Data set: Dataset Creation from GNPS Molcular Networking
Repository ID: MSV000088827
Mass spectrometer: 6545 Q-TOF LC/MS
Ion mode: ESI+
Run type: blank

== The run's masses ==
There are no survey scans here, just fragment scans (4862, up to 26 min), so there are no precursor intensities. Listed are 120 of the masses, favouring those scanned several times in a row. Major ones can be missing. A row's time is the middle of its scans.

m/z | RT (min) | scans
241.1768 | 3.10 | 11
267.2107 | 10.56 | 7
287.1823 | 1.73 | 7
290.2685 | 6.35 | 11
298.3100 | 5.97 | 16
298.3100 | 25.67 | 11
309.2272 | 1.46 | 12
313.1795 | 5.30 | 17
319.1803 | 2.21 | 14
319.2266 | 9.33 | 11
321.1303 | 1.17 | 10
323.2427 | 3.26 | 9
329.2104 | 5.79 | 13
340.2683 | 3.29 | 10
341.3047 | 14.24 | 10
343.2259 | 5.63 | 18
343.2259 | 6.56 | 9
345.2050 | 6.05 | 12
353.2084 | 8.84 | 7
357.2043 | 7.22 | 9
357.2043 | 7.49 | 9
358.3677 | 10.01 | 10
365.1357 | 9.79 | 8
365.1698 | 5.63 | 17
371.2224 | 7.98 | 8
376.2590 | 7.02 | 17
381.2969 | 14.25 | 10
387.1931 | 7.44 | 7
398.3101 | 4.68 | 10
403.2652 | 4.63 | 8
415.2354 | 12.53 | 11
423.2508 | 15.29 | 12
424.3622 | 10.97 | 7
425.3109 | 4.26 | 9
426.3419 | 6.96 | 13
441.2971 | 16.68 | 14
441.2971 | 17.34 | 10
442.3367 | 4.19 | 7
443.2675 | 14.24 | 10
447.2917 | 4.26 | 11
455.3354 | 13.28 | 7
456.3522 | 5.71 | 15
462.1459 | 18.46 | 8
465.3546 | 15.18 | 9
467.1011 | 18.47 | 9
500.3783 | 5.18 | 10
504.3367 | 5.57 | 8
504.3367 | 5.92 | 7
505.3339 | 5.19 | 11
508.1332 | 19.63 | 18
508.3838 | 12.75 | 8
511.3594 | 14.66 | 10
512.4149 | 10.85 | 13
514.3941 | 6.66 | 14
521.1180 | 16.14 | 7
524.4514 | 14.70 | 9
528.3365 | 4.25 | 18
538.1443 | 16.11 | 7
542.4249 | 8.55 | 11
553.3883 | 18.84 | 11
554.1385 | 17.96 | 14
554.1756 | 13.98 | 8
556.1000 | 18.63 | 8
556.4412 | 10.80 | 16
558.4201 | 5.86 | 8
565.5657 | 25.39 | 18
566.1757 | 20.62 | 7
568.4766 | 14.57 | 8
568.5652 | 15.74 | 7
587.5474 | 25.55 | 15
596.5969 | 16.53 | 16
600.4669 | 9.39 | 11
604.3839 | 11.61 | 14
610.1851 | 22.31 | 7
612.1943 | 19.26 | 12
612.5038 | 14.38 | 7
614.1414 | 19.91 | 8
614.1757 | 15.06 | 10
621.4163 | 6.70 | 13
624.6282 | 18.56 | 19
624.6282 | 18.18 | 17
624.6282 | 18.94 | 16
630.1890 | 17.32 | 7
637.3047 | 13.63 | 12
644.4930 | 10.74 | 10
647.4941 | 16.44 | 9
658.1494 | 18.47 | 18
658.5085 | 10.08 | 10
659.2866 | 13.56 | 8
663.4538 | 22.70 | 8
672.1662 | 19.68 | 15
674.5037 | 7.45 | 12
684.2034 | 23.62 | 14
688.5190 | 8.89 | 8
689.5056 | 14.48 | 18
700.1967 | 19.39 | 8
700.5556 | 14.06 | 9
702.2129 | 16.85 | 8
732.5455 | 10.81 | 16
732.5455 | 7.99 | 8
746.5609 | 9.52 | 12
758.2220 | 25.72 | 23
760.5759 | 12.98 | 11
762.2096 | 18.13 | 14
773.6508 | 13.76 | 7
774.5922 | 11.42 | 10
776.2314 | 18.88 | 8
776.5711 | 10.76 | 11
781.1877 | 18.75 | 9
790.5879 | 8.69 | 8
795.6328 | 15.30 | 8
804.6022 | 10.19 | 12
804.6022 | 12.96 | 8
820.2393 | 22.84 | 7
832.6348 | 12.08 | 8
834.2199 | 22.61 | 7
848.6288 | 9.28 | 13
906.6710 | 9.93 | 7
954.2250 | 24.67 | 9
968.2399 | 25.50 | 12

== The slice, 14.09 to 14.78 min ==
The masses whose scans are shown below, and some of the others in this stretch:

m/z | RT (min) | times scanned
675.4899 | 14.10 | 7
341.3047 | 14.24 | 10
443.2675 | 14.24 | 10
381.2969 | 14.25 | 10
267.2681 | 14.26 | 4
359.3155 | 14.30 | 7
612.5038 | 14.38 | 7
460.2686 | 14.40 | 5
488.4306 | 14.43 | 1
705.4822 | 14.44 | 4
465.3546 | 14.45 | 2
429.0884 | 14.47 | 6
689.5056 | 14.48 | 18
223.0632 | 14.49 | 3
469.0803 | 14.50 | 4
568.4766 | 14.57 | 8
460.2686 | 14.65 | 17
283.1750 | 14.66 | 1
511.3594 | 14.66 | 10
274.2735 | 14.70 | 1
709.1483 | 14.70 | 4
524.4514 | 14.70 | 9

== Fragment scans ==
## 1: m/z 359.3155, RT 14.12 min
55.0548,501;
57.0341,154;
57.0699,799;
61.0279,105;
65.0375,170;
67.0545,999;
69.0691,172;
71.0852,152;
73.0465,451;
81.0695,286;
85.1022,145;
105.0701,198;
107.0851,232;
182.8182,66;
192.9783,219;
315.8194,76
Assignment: Tentatively the lipid MG 18:0 (C21H42O4, [M+H]+). Confidence 0.55.
Peaks:
  55.0548 C4H7+
  57.0341 C3H5O+
  57.0699 C4H9+
  61.0279 C2H5O2+
  65.0375 C5H5+
  67.0545 C5H7+
  69.0691 C5H9+
  71.0852 C5H11+
  81.0695 C6H9+
  105.0701 C8H9+
  107.0851 C8H11+

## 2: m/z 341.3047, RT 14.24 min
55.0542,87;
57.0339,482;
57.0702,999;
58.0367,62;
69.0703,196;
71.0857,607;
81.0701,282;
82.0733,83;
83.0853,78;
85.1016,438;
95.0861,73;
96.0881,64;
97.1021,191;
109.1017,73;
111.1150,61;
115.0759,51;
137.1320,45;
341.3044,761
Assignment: Comes out with scan 1, and together they fit one molecule, C21H42O4, as [M+H]+ there and [M+H-H2O]+ here. The ion is then C21H41O3+.
Peaks:
  55.0542 C4H7+
  57.0339 C3H5O+
  57.0702 C4H9+
  69.0703 C5H9+
  71.0857 C5H11+
  81.0701 C6H9+
  83.0853 C6H11+
  85.1016 C6H13+
  95.0861 C7H11+
  97.1021 C7H13+
  109.1017 C8H13+
  115.0759 C6H11O2+
  137.1320 C10H17+
  341.3044 C21H41O3+ (precursor)

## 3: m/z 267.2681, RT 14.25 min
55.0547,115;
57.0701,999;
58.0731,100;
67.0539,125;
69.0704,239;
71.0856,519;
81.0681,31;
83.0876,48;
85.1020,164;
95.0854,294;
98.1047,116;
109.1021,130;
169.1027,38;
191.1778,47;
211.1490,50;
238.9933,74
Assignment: Composition C18H35O+; not identified further. Confidence 1.00.
Peaks:
  55.0547 C4H7+
  57.0701 C4H9+
  67.0539 C5H7+
  69.0704 C5H9+
  71.0856 C5H11+
  85.1020 C6H13+
  95.0854 C7H11+
  109.1021 C8H13+

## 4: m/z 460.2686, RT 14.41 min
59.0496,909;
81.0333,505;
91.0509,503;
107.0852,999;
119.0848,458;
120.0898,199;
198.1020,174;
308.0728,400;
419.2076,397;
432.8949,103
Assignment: Tentative composition C26H38NO6+. A better scan would help confirm this. Confidence 0.90.
Peaks:
  59.0496 C3H7O+
  81.0333 C5H5O+
  107.0852 C8H11+
  119.0848 C9H11+

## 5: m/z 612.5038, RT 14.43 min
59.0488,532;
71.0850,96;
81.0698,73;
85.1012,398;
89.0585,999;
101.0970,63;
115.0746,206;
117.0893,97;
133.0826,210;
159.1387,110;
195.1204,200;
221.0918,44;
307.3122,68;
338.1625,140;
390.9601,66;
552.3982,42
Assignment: Likely formula C32H66O9 ([M+NH4]+, ion C32H70NO9+).

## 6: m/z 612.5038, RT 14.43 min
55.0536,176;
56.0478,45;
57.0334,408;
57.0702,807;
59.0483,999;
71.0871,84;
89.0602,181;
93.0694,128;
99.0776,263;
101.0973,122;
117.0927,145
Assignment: Tentative composition C32H70NO9+. Confidence 0.55.
Structure candidates for C32H66O9 [M+NH4]+, most likely first:
  CCCCCCCCCCCCCCCCOCCOCCOCCOCCOCCOCCOCCOCCO (0.18)
  something else (0.82)
Peaks:
  55.0536 C4H7+
  57.0334 C3H5O+
  57.0702 C4H9+
  59.0483 C3H7O+
  93.0694 C7H9+

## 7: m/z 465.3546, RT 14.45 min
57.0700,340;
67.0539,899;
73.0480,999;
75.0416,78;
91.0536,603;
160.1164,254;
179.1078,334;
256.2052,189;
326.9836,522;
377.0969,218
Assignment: Composition C26H50NaO5+; not identified further. Another ion of the same compound would help confirm this.

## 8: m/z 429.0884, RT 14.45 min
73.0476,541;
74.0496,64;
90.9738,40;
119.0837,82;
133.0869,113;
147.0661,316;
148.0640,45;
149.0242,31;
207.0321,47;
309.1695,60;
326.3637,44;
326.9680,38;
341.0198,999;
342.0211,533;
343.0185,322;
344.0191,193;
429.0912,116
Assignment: Likely siloxane background ion. Confidence 0.95.

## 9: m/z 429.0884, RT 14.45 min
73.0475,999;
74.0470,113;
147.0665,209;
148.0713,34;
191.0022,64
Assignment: Likely siloxane background ion. Confidence 0.95.

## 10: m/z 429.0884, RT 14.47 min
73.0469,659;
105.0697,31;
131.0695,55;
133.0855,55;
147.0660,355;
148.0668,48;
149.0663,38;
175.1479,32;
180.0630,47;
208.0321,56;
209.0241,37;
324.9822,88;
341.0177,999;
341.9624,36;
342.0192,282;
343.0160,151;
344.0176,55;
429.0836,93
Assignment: Likely siloxane background ion. Confidence 0.95.

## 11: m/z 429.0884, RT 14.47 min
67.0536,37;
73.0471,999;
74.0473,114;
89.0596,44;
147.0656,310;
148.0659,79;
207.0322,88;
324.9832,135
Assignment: Likely siloxane background ion. Confidence 0.95.

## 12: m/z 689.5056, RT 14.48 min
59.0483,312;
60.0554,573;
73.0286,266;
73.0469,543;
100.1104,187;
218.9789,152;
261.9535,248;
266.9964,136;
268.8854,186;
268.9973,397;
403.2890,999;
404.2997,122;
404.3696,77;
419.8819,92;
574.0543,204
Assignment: By mass alone: 73.0286 C3H5O2+, 59.0483 C3H7O+. No confident formula. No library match.

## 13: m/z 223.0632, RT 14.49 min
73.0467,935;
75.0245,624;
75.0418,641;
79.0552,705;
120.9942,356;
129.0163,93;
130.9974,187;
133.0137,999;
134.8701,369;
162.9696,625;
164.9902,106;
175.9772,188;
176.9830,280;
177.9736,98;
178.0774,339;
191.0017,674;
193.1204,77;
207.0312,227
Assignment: Likely Trithioacetone, CC1(C)SC(C)(C)SC(C)(C)S1 (C9H18S3, [M+H]+). Much of the strong signal is not assigned to this ion.

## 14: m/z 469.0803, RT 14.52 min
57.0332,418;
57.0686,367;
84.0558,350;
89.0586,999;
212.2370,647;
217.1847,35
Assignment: By mass alone: 89.0586 C4H9O2+, 57.0332 C3H5O+. No confident formula. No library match.

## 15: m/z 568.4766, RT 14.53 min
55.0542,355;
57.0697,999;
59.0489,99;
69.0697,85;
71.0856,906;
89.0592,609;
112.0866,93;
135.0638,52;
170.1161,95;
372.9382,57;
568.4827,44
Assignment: [M+NH4]+ of C30H62O8; a weak lead is CCCCCCCCCCCCCCCCOCCOCCOCCOCCOCCOCCOCCO or something close to it. Confidence 0.53.
Peaks:
  55.0542 C4H7+
  57.0697 C4H9+
  59.0489 C3H7O+
  69.0697 C5H9+
  71.0856 C5H11+
  568.4827 C30H66NO8+ (precursor)

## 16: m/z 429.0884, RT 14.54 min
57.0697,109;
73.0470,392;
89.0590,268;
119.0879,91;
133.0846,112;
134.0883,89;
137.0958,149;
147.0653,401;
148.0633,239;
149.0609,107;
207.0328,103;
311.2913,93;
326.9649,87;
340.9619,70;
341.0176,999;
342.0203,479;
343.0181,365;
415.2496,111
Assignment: Likely siloxane background ion. Confidence 0.95.

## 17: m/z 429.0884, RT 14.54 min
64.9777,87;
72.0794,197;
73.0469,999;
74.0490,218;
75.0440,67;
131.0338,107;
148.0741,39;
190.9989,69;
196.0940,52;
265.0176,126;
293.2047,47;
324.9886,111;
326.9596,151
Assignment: Likely siloxane background ion. A better scan would help confirm this. Confidence 0.93.

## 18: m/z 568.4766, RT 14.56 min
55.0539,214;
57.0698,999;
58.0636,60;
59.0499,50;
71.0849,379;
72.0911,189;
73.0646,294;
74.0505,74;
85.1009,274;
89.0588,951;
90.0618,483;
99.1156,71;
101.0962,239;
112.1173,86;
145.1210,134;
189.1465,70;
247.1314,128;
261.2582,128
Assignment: [M+NH4]+ of C30H62O8; a weak lead is CCCCCCCCCCCCOCCOCCOCCOCCOCCOCCOCCOCCCC or something close to it. Confidence 0.56.
Peaks:
  55.0539 C4H7+
  57.0698 C4H9+
  59.0499 C3H7O+
  71.0849 C5H11+
  73.0646 C4H9O+
  85.1009 C6H13+
  101.0962 C6H13O+
  261.2582 C19H33+

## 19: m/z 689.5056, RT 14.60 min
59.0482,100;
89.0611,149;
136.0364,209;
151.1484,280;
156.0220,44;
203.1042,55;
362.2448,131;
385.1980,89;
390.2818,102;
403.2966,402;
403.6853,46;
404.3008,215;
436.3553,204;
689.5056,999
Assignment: By mass alone: 151.1484 C11H19+, 59.0482 C3H7O+. No confident formula. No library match.

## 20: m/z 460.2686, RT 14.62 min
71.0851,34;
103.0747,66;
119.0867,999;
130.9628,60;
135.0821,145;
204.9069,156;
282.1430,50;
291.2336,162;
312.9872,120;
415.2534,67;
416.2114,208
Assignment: Tentative composition C26H38NO6+. A better scan would help confirm this.

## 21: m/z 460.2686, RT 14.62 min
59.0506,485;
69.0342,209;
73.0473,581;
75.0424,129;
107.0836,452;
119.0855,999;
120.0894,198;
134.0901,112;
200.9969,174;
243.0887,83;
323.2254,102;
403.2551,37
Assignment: Tentative composition C26H38NO6+. A better scan would help confirm this.

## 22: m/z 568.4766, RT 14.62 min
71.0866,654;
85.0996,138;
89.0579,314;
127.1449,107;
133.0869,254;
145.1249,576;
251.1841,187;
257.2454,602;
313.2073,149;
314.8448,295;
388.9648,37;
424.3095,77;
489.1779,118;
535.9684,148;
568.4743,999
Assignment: Likely formula C30H62O8 ([M+NH4]+, ion C30H66NO8+).

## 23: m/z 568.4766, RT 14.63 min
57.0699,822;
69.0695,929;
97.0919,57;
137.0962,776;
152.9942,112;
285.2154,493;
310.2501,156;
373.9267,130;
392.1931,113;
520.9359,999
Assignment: Likely formula C30H62O8 ([M+NH4]+, ion C30H66NO8+). A better scan would help confirm this. Confidence 0.78.
Structure candidates for C30H62O8 [M+NH4]+, most likely first:
  CCCCCCCCCCCCCCCCOCCOCCOCCOCCOCCOCCOCCO (0.33)
  CCCCCCCCCCCCOCCOCCOCCOCCOCCOCCOCCOCCCC (0.04)
  CCCCCCCCOCCOCCOCCOCCOCCOCCOCCOCCCCCCCC (0.03)
  something else (0.60)
Peaks:
  57.0699 C4H9+
  69.0695 C5H9+
  137.0962 C9H13O+

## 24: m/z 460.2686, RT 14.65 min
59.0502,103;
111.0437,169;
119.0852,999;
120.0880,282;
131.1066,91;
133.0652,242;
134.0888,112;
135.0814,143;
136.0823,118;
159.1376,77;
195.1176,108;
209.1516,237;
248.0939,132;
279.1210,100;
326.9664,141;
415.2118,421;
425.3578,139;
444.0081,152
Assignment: Tentative composition C26H38NO6+. A better scan would help confirm this. Confidence 0.69.
Peaks:
  111.0437 C6H7O2+
  119.0852 C9H11+
  131.1066 C7H15O2+
  133.0652 C9H9O+
  159.1376 C9H19O2+
  195.1176 C15H15+
  279.1210 C15H19O5+
  415.2118 C24H31O6+

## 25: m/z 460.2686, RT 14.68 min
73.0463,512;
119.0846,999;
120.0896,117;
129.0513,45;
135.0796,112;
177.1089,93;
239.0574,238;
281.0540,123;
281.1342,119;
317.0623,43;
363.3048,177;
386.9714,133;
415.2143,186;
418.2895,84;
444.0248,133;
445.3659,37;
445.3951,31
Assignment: Tentative composition C26H38NO6+. A better scan would help confirm this.

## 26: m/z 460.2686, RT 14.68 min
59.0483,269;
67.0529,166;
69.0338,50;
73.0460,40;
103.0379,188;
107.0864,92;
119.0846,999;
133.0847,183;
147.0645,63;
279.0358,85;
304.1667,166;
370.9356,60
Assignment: Tentative composition C27H34N5O2+. Confidence 0.68.
Peaks:
  59.0483 C3H7O+
  69.0338 C4H5O+
  119.0846 C9H11+
  304.1667 C19H20N4+•

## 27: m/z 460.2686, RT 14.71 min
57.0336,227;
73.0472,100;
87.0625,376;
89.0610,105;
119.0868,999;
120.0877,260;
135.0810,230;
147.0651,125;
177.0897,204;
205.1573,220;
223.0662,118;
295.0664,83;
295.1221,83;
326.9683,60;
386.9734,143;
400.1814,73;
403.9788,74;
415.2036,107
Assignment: Tentative composition C26H38NO6+. A better scan would help confirm this.

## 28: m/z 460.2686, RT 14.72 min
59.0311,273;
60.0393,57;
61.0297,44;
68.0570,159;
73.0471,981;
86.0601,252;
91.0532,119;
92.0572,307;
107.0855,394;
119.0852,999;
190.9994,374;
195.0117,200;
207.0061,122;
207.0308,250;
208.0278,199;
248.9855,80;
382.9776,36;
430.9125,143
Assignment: Tentative composition C26H38NO6+. A better scan would help confirm this.

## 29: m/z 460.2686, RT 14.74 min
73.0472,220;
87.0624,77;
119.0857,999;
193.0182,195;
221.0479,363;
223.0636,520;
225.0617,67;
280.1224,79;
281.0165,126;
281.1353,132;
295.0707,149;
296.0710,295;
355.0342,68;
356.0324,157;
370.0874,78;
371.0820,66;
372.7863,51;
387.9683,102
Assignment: Tentative composition C26H38NO6+. A better scan would help confirm this. Confidence 0.87.
Peaks:
  119.0857 C9H11+
  223.0636 C14H9NO2+•

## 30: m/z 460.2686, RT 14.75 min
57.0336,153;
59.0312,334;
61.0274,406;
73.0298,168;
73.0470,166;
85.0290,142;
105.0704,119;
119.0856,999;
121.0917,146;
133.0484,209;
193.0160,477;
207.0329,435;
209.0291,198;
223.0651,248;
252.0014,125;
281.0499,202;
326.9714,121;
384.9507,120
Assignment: Tentative composition C26H38NO6+. Confidence 0.54.
Peaks:
  57.0336 C3H5O+
  61.0274 C2H5O2+
  85.0290 C4H5O2+
  105.0704 C8H9+
  119.0856 C9H11+
  133.0484 C5H9O4+

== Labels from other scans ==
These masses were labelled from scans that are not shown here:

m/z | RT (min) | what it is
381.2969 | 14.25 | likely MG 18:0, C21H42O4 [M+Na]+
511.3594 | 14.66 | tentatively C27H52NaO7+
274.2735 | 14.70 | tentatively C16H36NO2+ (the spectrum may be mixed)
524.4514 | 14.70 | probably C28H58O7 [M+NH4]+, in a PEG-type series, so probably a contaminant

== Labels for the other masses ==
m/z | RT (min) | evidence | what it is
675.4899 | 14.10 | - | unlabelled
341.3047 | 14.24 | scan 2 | C21H41O3+
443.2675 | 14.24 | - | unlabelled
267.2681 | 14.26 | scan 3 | C18H35O+
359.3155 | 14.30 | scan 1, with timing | probably [M+H]+ of the molecule that gives 381.2969 (likely MG 18:0)
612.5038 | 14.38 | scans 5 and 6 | probably C32H66O9 [M+NH4]+, in a PEG-type series, so probably a contaminant
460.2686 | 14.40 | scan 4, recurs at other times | tentatively C26H38NO6+ (perhaps background, or a peak's tail)
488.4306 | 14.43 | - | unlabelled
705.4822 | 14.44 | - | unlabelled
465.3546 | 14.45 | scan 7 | probably C26H50NaO5+
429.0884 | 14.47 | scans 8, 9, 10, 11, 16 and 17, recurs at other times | probably a siloxane background ion (perhaps background, or a peak's tail)
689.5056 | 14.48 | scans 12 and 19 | unlabelled
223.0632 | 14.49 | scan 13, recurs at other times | likely Trithioacetone, C9H18S3 [M+H]+ (the spectrum may be mixed) (perhaps background, or a peak's tail)
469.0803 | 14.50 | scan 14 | unlabelled
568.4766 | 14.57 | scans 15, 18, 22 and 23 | tentatively CCCCCCCCCCCCCCCCOCCOCCOCCOCCOCCOCCOCCO or an isomer, C30H62O8 [M+NH4]+, usually a lab contaminant
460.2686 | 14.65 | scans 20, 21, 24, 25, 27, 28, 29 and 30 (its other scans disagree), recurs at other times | tentatively C26H38NO6+ (perhaps background, or a peak's tail)
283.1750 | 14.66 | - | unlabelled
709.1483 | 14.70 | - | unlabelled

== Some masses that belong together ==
- At 14.25 min, 2 masses probably come from one molecule, likely MG 18:0 (C21H42O4): 381.2969 [M+Na]+ and 359.3155 [M+H]+.